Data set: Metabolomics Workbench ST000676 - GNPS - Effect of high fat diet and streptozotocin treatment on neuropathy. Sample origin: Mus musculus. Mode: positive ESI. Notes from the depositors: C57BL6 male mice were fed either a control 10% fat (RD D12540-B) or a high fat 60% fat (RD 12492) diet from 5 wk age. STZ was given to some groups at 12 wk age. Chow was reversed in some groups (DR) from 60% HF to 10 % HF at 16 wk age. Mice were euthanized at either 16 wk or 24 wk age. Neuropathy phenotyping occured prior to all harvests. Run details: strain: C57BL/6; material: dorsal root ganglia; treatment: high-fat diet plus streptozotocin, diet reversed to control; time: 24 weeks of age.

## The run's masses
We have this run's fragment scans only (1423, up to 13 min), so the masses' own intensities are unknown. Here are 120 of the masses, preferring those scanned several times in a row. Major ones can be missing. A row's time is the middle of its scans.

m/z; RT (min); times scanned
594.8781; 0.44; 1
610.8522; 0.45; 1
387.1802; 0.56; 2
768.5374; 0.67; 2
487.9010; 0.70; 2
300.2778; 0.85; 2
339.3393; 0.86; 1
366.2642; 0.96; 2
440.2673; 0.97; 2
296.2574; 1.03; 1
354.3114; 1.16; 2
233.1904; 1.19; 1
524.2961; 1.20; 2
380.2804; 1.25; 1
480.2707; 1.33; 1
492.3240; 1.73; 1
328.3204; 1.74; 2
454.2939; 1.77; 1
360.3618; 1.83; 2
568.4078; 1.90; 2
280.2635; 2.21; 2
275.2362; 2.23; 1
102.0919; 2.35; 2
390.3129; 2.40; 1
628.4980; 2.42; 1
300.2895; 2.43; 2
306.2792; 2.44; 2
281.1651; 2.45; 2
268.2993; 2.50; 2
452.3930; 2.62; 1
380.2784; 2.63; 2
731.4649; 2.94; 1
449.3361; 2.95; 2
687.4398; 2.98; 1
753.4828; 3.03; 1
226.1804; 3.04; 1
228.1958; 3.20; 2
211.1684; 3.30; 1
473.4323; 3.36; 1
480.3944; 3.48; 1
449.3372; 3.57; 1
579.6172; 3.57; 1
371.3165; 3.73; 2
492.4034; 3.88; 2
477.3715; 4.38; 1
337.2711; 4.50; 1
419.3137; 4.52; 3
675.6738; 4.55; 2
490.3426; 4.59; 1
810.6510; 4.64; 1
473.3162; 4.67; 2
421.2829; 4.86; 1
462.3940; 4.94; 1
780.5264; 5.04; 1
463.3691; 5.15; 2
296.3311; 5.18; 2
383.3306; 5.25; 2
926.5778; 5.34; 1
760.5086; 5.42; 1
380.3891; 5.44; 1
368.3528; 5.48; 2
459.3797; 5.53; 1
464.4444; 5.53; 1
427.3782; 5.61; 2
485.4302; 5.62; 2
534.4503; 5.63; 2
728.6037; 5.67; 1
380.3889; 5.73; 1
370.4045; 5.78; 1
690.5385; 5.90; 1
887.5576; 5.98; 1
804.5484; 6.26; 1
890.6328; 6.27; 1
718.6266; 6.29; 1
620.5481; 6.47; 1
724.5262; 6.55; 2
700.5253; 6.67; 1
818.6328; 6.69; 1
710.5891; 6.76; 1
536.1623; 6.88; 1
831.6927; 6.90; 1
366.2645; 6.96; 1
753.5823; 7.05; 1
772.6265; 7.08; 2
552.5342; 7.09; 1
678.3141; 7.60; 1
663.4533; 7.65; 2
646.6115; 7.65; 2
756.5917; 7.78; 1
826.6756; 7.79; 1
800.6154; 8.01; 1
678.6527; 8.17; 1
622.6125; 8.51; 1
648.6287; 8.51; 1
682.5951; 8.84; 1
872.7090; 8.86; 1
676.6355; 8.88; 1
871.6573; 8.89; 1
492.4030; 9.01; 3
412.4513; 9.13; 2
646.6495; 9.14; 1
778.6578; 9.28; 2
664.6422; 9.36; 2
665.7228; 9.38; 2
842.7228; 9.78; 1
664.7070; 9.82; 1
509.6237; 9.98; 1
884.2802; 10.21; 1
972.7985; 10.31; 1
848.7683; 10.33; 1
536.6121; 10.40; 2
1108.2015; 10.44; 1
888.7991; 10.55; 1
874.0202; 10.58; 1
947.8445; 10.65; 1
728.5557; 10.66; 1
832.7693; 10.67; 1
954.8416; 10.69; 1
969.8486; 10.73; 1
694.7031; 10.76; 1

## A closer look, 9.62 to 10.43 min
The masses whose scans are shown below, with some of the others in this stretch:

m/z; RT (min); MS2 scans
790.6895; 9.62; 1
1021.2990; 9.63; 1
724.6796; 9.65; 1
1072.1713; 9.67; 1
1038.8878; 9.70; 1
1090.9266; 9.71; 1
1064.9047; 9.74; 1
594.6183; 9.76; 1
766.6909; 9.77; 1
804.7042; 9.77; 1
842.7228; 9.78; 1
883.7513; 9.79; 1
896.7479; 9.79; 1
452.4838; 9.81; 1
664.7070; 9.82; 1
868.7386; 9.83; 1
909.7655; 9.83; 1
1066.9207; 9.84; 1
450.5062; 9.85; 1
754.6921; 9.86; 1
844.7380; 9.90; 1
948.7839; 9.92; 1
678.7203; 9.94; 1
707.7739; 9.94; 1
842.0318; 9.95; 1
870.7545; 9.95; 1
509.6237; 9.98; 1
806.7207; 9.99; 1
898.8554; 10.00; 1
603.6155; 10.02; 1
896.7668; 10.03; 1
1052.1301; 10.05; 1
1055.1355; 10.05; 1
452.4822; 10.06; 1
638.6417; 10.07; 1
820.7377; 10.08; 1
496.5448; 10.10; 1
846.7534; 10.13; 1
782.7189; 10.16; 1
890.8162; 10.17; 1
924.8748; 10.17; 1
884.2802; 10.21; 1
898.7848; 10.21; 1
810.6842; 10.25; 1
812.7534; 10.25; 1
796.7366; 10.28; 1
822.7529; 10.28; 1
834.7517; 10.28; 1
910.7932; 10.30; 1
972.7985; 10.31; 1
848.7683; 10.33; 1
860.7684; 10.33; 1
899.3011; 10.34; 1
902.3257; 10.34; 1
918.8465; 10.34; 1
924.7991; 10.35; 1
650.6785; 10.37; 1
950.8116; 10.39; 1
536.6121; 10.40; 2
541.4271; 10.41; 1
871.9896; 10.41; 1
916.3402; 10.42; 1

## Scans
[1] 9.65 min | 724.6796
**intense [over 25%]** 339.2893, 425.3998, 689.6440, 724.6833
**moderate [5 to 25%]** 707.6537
C45H90NO5+; most likely C45H86O5 as [M+NH4]+. No structure assigned. Class: Glycerolipids.
Peaks: 724.6833: C45H90NO5+ (precursor); 707.6537: C45H87O5+ loss of NH3; 689.6440: C45H85O4+ loss of H2O + NH3; 425.3998: C27H53O3+; 339.2893: C21H39O3+

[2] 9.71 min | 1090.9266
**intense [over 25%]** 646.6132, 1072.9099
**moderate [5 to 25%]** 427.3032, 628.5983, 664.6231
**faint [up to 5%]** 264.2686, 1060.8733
Tentatively CCCCCCC=CCCCCCCCCCC(=O)OC1C(OCC(NC(=O)C(O)CCCCCCCCCCCCCCC=CCCCCCCCC)C(O)C=CCCCCCCCCCCC)OC(CO)C(O)C1O or a related isomer (C66H123NO10, [M+H]+). Class: Sphingolipids.
Peaks: 1072.9099: C66H122NO9+ loss of H2O; 664.6231: C42H82NO4+; 646.6132: C42H80NO3+

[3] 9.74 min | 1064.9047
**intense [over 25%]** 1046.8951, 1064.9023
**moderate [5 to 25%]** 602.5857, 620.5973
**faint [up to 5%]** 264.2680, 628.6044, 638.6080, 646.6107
C64H122NO10+; most likely C64H121NO10 as [M+H]+. No structure assigned. Class: Sphingolipids.
Peaks: 1064.9023: C64H122NO10+ (precursor); 1046.8951: C64H120NO9+ loss of H2O; 620.5973: C40H78NO3+; 602.5857: C40H76NO2+
Structure candidates for C64H121NO10 [M+H]+, most likely first: CCCCCCC=CCCCCCCCCCC(=O)OC1C(OCC(NC(=O)C(O)CCCCCCCCCCCCCCCCCCCC)C(O)C=CCCCCCCCCCCCCC)OC(CO)C(O)C1O (0.29); not listed (0.71)

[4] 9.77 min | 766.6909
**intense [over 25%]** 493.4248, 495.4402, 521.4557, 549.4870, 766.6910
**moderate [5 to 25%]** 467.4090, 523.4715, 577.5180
[M+NH4]+ of TG 44:1, C47H88O6 (rule-based lipid annotation). Only the total of carbons and double bonds is known.
Peaks: 766.6910: C47H92NO6+ (precursor); 577.5180: C37H69O4+; 549.4870: C35H65O4+; 523.4715: C33H63O4+; 521.4557: C33H61O4+; 495.4402: C31H59O4+; 493.4248: C31H57O4+; 467.4090: C29H55O4+

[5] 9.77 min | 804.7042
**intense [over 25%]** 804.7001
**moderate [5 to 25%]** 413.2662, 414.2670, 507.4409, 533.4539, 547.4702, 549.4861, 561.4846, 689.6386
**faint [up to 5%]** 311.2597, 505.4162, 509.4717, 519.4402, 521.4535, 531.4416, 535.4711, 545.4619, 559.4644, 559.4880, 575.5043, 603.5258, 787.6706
Precursor ion composition C50H94NO6+; no structure assigned.
Peaks: 804.7001: C50H94NO6+ (precursor); 603.5258: C38H69NO4+•; 575.5043: C37H67O4+; 549.4861: C35H65O4+; 535.4711: C34H63O4+; 531.4416: C34H59O4+; 519.4402: C33H59O4+; 507.4409: C32H59O4+; 505.4162: C31H55NO4+•; 311.2597: C19H35O3+

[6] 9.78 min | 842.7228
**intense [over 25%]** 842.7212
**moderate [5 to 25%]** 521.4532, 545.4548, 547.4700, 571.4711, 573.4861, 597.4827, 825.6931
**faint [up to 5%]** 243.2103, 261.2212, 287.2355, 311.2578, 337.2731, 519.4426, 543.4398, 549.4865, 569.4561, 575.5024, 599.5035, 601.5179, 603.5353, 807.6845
triacylglycerol; TG 50:5; C53H92O6; [M+NH4]+. Sum composition; the individual chains are not resolved.
Peaks: 842.7212: C53H96NO6+ (precursor); 807.6845: C53H91O5+ loss of H2O + NH3; 603.5353: C39H71O4+; 601.5179: C39H69O4+; 599.5035: C39H67O4+; 575.5024: C37H67O4+; 573.4861: C37H65O4+; 571.4711: C37H63O4+; 569.4561: C37H61O4+; 549.4865: C35H65O4+; 545.4548: C35H61O4+; 543.4398: C35H59O4+; 519.4426: C33H59O4+; 337.2731: C21H37O3+; 311.2578: C19H35O3+; 261.2212: C18H29O+

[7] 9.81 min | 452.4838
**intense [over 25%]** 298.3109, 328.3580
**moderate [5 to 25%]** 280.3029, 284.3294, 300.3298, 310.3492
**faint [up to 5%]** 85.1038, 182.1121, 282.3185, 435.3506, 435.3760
Composition C30H62NO+; not identified further.
Peaks: 328.3580: C21H46NO+; 310.3492: C21H44N+; 298.3109: C19H40NO+

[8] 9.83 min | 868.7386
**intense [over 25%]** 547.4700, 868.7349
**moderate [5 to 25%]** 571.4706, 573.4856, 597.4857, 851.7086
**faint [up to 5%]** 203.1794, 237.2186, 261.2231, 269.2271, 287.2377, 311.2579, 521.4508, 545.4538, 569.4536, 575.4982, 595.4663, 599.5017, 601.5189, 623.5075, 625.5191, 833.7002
Lipid: TG 52:6 (C55H94O6, [M+NH4]+). Sum composition; the individual chains are not resolved.
Peaks: 868.7349: C55H98NO6+ (precursor); 833.7002: C55H93O5+ loss of H2O + NH3; 601.5189: C39H69O4+; 599.5017: C39H67O4+; 571.4706: C37H63O4+; 311.2579: C19H35O3+; 287.2377: C20H31O+; 269.2271: C20H29+

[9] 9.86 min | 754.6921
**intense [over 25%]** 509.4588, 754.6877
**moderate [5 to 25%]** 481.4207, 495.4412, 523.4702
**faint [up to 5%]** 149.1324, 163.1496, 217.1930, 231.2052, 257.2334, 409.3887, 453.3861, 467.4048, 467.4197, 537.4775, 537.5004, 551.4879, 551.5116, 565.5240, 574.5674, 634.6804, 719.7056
Level 3: TG 43:0 | C46H88O6 | [M+NH4]+.
Peaks: 754.6877: C46H92NO6+ (precursor); 509.4588: C32H61O4+; 495.4412: C31H59O4+

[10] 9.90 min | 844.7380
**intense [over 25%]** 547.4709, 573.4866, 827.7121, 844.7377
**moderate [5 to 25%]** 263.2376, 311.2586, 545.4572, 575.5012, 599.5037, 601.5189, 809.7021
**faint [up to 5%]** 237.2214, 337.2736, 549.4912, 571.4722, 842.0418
Level 3: TG 50:4 | C53H94O6 | [M+NH4]+.
Peaks: 844.7377: C53H98NO6+ (precursor); 827.7121: C53H95O6+ loss of NH3; 809.7021: C53H93O5+ loss of H2O + NH3; 601.5189: C39H69O4+; 599.5037: C39H67O4+; 573.4866: C37H65O4+; 547.4709: C35H63O4+; 545.4572: C35H61O4+; 311.2586: C19H35O3+; 263.2376: C18H31O+; 237.2214: C16H29O+

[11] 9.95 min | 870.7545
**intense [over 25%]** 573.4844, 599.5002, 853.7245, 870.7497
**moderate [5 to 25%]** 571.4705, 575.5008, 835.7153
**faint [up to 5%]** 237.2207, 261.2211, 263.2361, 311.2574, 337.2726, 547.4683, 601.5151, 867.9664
[M+NH4]+ of TG 52:5, C55H96O6 (rule-based lipid annotation).
Peaks: 870.7497: C55H100NO6+ (precursor); 835.7153: C55H95O5+ loss of H2O + NH3; 571.4705: C37H63O4+

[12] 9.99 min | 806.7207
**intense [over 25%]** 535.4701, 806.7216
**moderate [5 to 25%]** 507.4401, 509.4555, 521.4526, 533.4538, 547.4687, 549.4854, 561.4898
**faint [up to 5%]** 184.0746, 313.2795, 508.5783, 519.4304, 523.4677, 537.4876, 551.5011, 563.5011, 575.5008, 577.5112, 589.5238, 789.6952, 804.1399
Level 3: TG 47:2 | C50H92O6 | [M+NH4]+.
Peaks: 806.7216: C50H96NO6+ (precursor); 789.6952: C50H93O6+ loss of NH3; 561.4898: C36H65O4+; 509.4555: C32H61O4+; 507.4401: C32H59O4+

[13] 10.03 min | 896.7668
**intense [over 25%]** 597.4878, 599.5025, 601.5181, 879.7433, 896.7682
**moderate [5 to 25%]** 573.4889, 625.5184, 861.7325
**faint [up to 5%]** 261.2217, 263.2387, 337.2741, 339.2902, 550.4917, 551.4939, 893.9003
triacylglycerol; TG 54:6; C57H98O6; [M+NH4]+.
Peaks: 896.7682: C57H102NO6+ (precursor); 879.7433: C57H99O6+ loss of NH3; 861.7325: C57H97O5+ loss of H2O + NH3; 625.5184: C41H69O4+; 601.5181: C39H69O4+; 599.5025: C39H67O4+; 597.4878: C39H65O4+; 573.4889: C37H65O4+; 263.2387: C18H31O+; 261.2217: C18H29O+

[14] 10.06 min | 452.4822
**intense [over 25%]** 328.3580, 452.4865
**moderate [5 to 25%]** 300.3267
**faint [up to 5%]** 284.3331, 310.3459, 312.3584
Tentative composition C30H62NO+. A better scan would help confirm this.
Peaks: 452.4865: C30H62NO+ (precursor); 328.3580: C21H46NO+; 310.3459: C21H44N+; 300.3267: C19H42NO+

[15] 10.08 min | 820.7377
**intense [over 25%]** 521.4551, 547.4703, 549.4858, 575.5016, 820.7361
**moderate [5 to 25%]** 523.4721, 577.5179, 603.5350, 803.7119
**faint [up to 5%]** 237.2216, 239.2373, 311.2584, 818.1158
Level 3: TG 48:2 | C51H94O6 | [M+NH4]+. Only the total of carbons and double bonds is known.
Peaks: 820.7361: C51H98NO6+ (precursor); 803.7119: C51H95O6+ loss of NH3; 603.5350: C39H71O4+; 577.5179: C37H69O4+; 575.5016: C37H67O4+; 523.4721: C33H63O4+; 521.4551: C33H61O4+; 237.2216: C16H29O+

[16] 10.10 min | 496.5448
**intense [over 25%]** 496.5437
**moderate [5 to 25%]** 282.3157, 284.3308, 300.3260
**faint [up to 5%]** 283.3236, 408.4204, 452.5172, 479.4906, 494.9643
C33H70NO+; most likely C33H70NO as [M]+. No structure assigned.
Peaks: 496.5437: C33H70NO+ (precursor); 300.3260: C19H42NO+; 284.3308: C19H42N+; 282.3157: C19H40N+
Structure candidates for C33H70NO [M]+, most likely first: CCCCCCCCCCCCCCCC[N+](C)(CCO)CCCCCCCCCCCCCC (in silico) (0.15); 3-hydroxybutyl-methyl-di(tetradecyl)azanium, CCCCCCCCCCCCCC[N+](C)(CCCCCCCCCCCCCC)CCC(C)O (0.05); CCCCCCCCCCCCCCCC[N+](C)(CCCCCCCCCCCCCC)C(C)O (in silico) (0.04); not listed (0.76)

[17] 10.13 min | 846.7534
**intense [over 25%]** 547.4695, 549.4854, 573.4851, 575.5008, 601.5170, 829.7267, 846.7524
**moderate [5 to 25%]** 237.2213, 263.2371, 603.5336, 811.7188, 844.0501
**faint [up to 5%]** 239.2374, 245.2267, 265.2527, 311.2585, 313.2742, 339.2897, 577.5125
Level 3: TG 50:3 | C53H96O6 | [M+NH4]+. Only the total of carbons and double bonds is known.
Peaks: 846.7524: C53H100NO6+ (precursor); 829.7267: C53H97O6+ loss of NH3; 811.7188: C53H95O5+ loss of H2O + NH3; 603.5336: C39H71O4+; 311.2585: C19H35O3+; 263.2371: C18H31O+; 237.2213: C16H29O+

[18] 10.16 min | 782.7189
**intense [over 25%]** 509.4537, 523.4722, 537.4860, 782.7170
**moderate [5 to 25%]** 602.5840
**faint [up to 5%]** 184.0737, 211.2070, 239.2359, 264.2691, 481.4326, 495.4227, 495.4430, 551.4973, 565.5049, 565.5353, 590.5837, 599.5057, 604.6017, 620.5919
[M+NH4]+ of TG 45:0, C48H92O6 (rule-based lipid annotation). Only the total of carbons and double bonds is known.
Peaks: 782.7170: C48H96NO6+ (precursor); 604.6017: C40H78NO2+; 523.4722: C33H63O4+; 264.2691: C18H34N+

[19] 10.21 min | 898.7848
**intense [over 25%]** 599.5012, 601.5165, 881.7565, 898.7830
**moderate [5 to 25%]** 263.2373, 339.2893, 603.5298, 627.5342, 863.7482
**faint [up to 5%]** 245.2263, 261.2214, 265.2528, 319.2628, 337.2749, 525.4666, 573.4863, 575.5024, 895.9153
triacylglycerol; TG 54:5; C57H100O6; [M+NH4]+. Only the total of carbons and double bonds is known.
Peaks: 898.7830: C57H104NO6+ (precursor); 863.7482: C57H99O5+ loss of H2O + NH3; 627.5342: C41H71O4+; 575.5024: C37H67O4+; 573.4863: C37H65O4+; 339.2893: C21H39O3+; 337.2749: C21H37O3+; 263.2373: C18H31O+

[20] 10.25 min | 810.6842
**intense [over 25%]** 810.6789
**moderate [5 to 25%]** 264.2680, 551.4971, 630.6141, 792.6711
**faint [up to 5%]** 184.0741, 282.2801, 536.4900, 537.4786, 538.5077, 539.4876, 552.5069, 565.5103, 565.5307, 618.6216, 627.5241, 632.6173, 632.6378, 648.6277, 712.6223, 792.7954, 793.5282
Lipid: HexCer 18:1;O2/24:1 (C48H91NO8, [M+H]+).
Peaks: 810.6789: C48H92NO8+ (precursor); 792.6711: C48H90NO7+ loss of H2O; 648.6277: C42H82NO3+; 632.6378: C42H82NO2+; 630.6141: C46H78+•; 627.5241: C37H71O7+; 618.6216: C41H80NO2+; 282.2801: C18H36NO+; 264.2680: C18H34N+

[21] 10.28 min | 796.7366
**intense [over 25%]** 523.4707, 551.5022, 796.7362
[M+NH4]+ of TG 46:0, C49H94O6 (rule-based lipid annotation). Only the total of carbons and double bonds is known.
Peaks: 796.7362: C49H98NO6+ (precursor); 551.5022: C35H67O4+; 523.4707: C33H63O4+

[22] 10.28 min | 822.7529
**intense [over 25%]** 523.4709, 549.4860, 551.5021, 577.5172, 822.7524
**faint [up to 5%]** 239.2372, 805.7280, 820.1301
[M+NH4]+ of TG 48:1, C51H96O6 (rule-based lipid annotation). Sum composition; the individual chains are not resolved.
Peaks: 822.7524: C51H100NO6+ (precursor); 805.7280: C51H97O6+ loss of NH3; 551.5021: C35H67O4+; 523.4709: C33H63O4+

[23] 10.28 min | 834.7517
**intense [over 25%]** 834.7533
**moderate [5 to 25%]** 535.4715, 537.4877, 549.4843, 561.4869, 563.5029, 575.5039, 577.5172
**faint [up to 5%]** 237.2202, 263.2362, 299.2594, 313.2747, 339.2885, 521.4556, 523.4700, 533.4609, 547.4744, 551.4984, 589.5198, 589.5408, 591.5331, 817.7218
Lipid: TG 49:2 (C52H96O6, [M+NH4]+).
Peaks: 834.7533: C52H100NO6+ (precursor); 589.5198: C38H69O4+; 575.5039: C37H67O4+; 563.5029: C36H67O4+; 561.4869: C36H65O4+; 547.4744: C35H63O4+; 537.4877: C34H65O4+; 535.4715: C34H63O4+

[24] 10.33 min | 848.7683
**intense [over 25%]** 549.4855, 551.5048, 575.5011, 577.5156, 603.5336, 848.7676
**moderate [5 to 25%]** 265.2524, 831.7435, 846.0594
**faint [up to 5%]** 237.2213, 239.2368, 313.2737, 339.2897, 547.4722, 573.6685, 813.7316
Level 3: TG 50:2 | C53H98O6 | [M+NH4]+.
Peaks: 848.7676: C53H102NO6+ (precursor); 831.7435: C53H99O6+ loss of NH3; 603.5336: C39H71O4+; 551.5048: C35H67O4+; 547.4722: C35H63O4+; 265.2524: C18H33O+; 237.2213: C16H29O+

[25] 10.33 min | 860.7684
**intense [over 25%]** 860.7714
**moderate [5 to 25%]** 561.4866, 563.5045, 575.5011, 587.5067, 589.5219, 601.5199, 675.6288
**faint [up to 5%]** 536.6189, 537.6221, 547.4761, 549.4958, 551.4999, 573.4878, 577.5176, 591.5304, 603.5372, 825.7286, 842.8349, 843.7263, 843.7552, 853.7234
Level 3: TG 51:3 | C54H98O6 | [M+NH4]+.
Peaks: 860.7714: C54H102NO6+ (precursor); 675.6288: C44H83O4+; 603.5372: C39H71O4+; 601.5199: C39H69O4+; 589.5219: C38H69O4+; 587.5067: C38H67O4+; 577.5176: C37H69O4+; 573.4878: C37H65O4+; 563.5045: C36H67O4+; 561.4866: C36H65O4+; 547.4761: C35H63O4+

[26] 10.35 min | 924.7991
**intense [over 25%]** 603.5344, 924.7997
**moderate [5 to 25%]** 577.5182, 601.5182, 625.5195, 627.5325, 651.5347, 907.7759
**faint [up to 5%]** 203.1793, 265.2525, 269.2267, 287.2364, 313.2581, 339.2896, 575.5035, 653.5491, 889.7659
triacylglycerol; TG 56:6; C59H102O6; [M+NH4]+. Only the total of carbons and double bonds is known.
Peaks: 924.7997: C59H106NO6+ (precursor); 907.7759: C59H103O6+ loss of NH3; 889.7659: C59H101O5+ loss of H2O + NH3; 653.5491: C43H73O4+; 651.5347: C43H71O4+; 625.5195: C41H69O4+; 603.5344: C39H71O4+; 601.5182: C39H69O4+; 577.5182: C37H69O4+; 575.5035: C37H67O4+; 339.2896: C21H39O3+; 287.2364: C20H31O+; 269.2267: C20H29+

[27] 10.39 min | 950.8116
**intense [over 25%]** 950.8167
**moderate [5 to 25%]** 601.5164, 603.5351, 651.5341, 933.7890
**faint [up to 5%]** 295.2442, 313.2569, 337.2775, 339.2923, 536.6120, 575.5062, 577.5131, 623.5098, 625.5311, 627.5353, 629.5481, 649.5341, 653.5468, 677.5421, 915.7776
Level 3: TG 58:7 | C61H104O6 | [M+NH4]+.
Peaks: 950.8167: C61H108NO6+ (precursor); 933.7890: C61H105O6+ loss of NH3; 651.5341: C43H71O4+; 627.5353: C41H71O4+; 603.5351: C39H71O4+; 575.5062: C37H67O4+; 536.6120: C37H78N+

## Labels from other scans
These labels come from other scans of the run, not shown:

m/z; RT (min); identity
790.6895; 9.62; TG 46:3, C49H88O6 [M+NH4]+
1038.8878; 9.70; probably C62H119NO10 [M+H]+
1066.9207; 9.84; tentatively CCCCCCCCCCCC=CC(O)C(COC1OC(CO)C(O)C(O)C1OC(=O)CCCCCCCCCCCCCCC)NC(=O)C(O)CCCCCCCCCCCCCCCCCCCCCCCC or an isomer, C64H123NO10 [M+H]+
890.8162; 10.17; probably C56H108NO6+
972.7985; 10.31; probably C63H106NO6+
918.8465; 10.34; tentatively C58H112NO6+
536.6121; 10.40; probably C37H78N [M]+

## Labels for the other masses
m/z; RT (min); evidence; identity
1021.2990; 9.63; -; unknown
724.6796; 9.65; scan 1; probably C45H86O5 [M+NH4]+
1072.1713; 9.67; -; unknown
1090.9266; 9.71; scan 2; tentatively CCCCCCC=CCCCCCCCCCC(=O)OC1C(OCC(NC(=O)C(O)CCCCCCCCCCCCCCC=CCCCCCCCC)C(O)C=CCCCCCCCCCCC)OC(CO)C(O)C1O or an isomer, C66H123NO10 [M+H]+
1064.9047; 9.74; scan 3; probably C64H121NO10 [M+H]+
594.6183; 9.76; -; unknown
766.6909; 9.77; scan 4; TG 44:1, C47H88O6 [M+NH4]+
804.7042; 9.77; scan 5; C50H94NO6+
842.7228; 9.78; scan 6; TG 50:5, C53H92O6 [M+NH4]+
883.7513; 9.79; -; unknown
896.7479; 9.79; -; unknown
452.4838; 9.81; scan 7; C30H62NO+
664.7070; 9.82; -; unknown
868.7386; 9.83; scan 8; TG 52:6, C55H94O6 [M+NH4]+
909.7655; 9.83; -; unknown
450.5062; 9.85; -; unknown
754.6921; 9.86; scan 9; TG 43:0, C46H88O6 [M+NH4]+
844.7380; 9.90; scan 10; TG 50:4, C53H94O6 [M+NH4]+
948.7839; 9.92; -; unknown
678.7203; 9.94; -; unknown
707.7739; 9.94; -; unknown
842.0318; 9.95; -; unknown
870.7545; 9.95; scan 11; TG 52:5, C55H96O6 [M+NH4]+
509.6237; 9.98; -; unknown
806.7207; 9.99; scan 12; TG 47:2, C50H92O6 [M+NH4]+
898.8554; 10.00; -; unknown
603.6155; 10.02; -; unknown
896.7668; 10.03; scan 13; TG 54:6, C57H98O6 [M+NH4]+
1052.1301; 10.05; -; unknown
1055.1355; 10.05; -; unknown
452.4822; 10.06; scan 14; tentatively C30H62NO+
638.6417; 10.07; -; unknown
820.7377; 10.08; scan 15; TG 48:2, C51H94O6 [M+NH4]+
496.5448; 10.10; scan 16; probably C33H70NO [M]+
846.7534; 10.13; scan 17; TG 50:3, C53H96O6 [M+NH4]+
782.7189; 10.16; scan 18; TG 45:0, C48H92O6 [M+NH4]+
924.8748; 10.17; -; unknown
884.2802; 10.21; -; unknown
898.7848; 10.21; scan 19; TG 54:5, C57H100O6 [M+NH4]+
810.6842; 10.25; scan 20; HexCer 18:1;O2/24:1, C48H91NO8 [M+H]+
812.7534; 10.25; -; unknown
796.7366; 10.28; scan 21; TG 46:0, C49H94O6 [M+NH4]+
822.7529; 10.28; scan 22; TG 48:1, C51H96O6 [M+NH4]+
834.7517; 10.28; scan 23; TG 49:2, C52H96O6 [M+NH4]+
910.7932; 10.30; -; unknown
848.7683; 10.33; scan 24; TG 50:2, C53H98O6 [M+NH4]+
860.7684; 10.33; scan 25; TG 51:3, C54H98O6 [M+NH4]+
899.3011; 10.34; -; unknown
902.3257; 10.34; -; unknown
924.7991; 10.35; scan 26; TG 56:6, C59H102O6 [M+NH4]+
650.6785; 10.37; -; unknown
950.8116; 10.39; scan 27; TG 58:7, C61H104O6 [M+NH4]+
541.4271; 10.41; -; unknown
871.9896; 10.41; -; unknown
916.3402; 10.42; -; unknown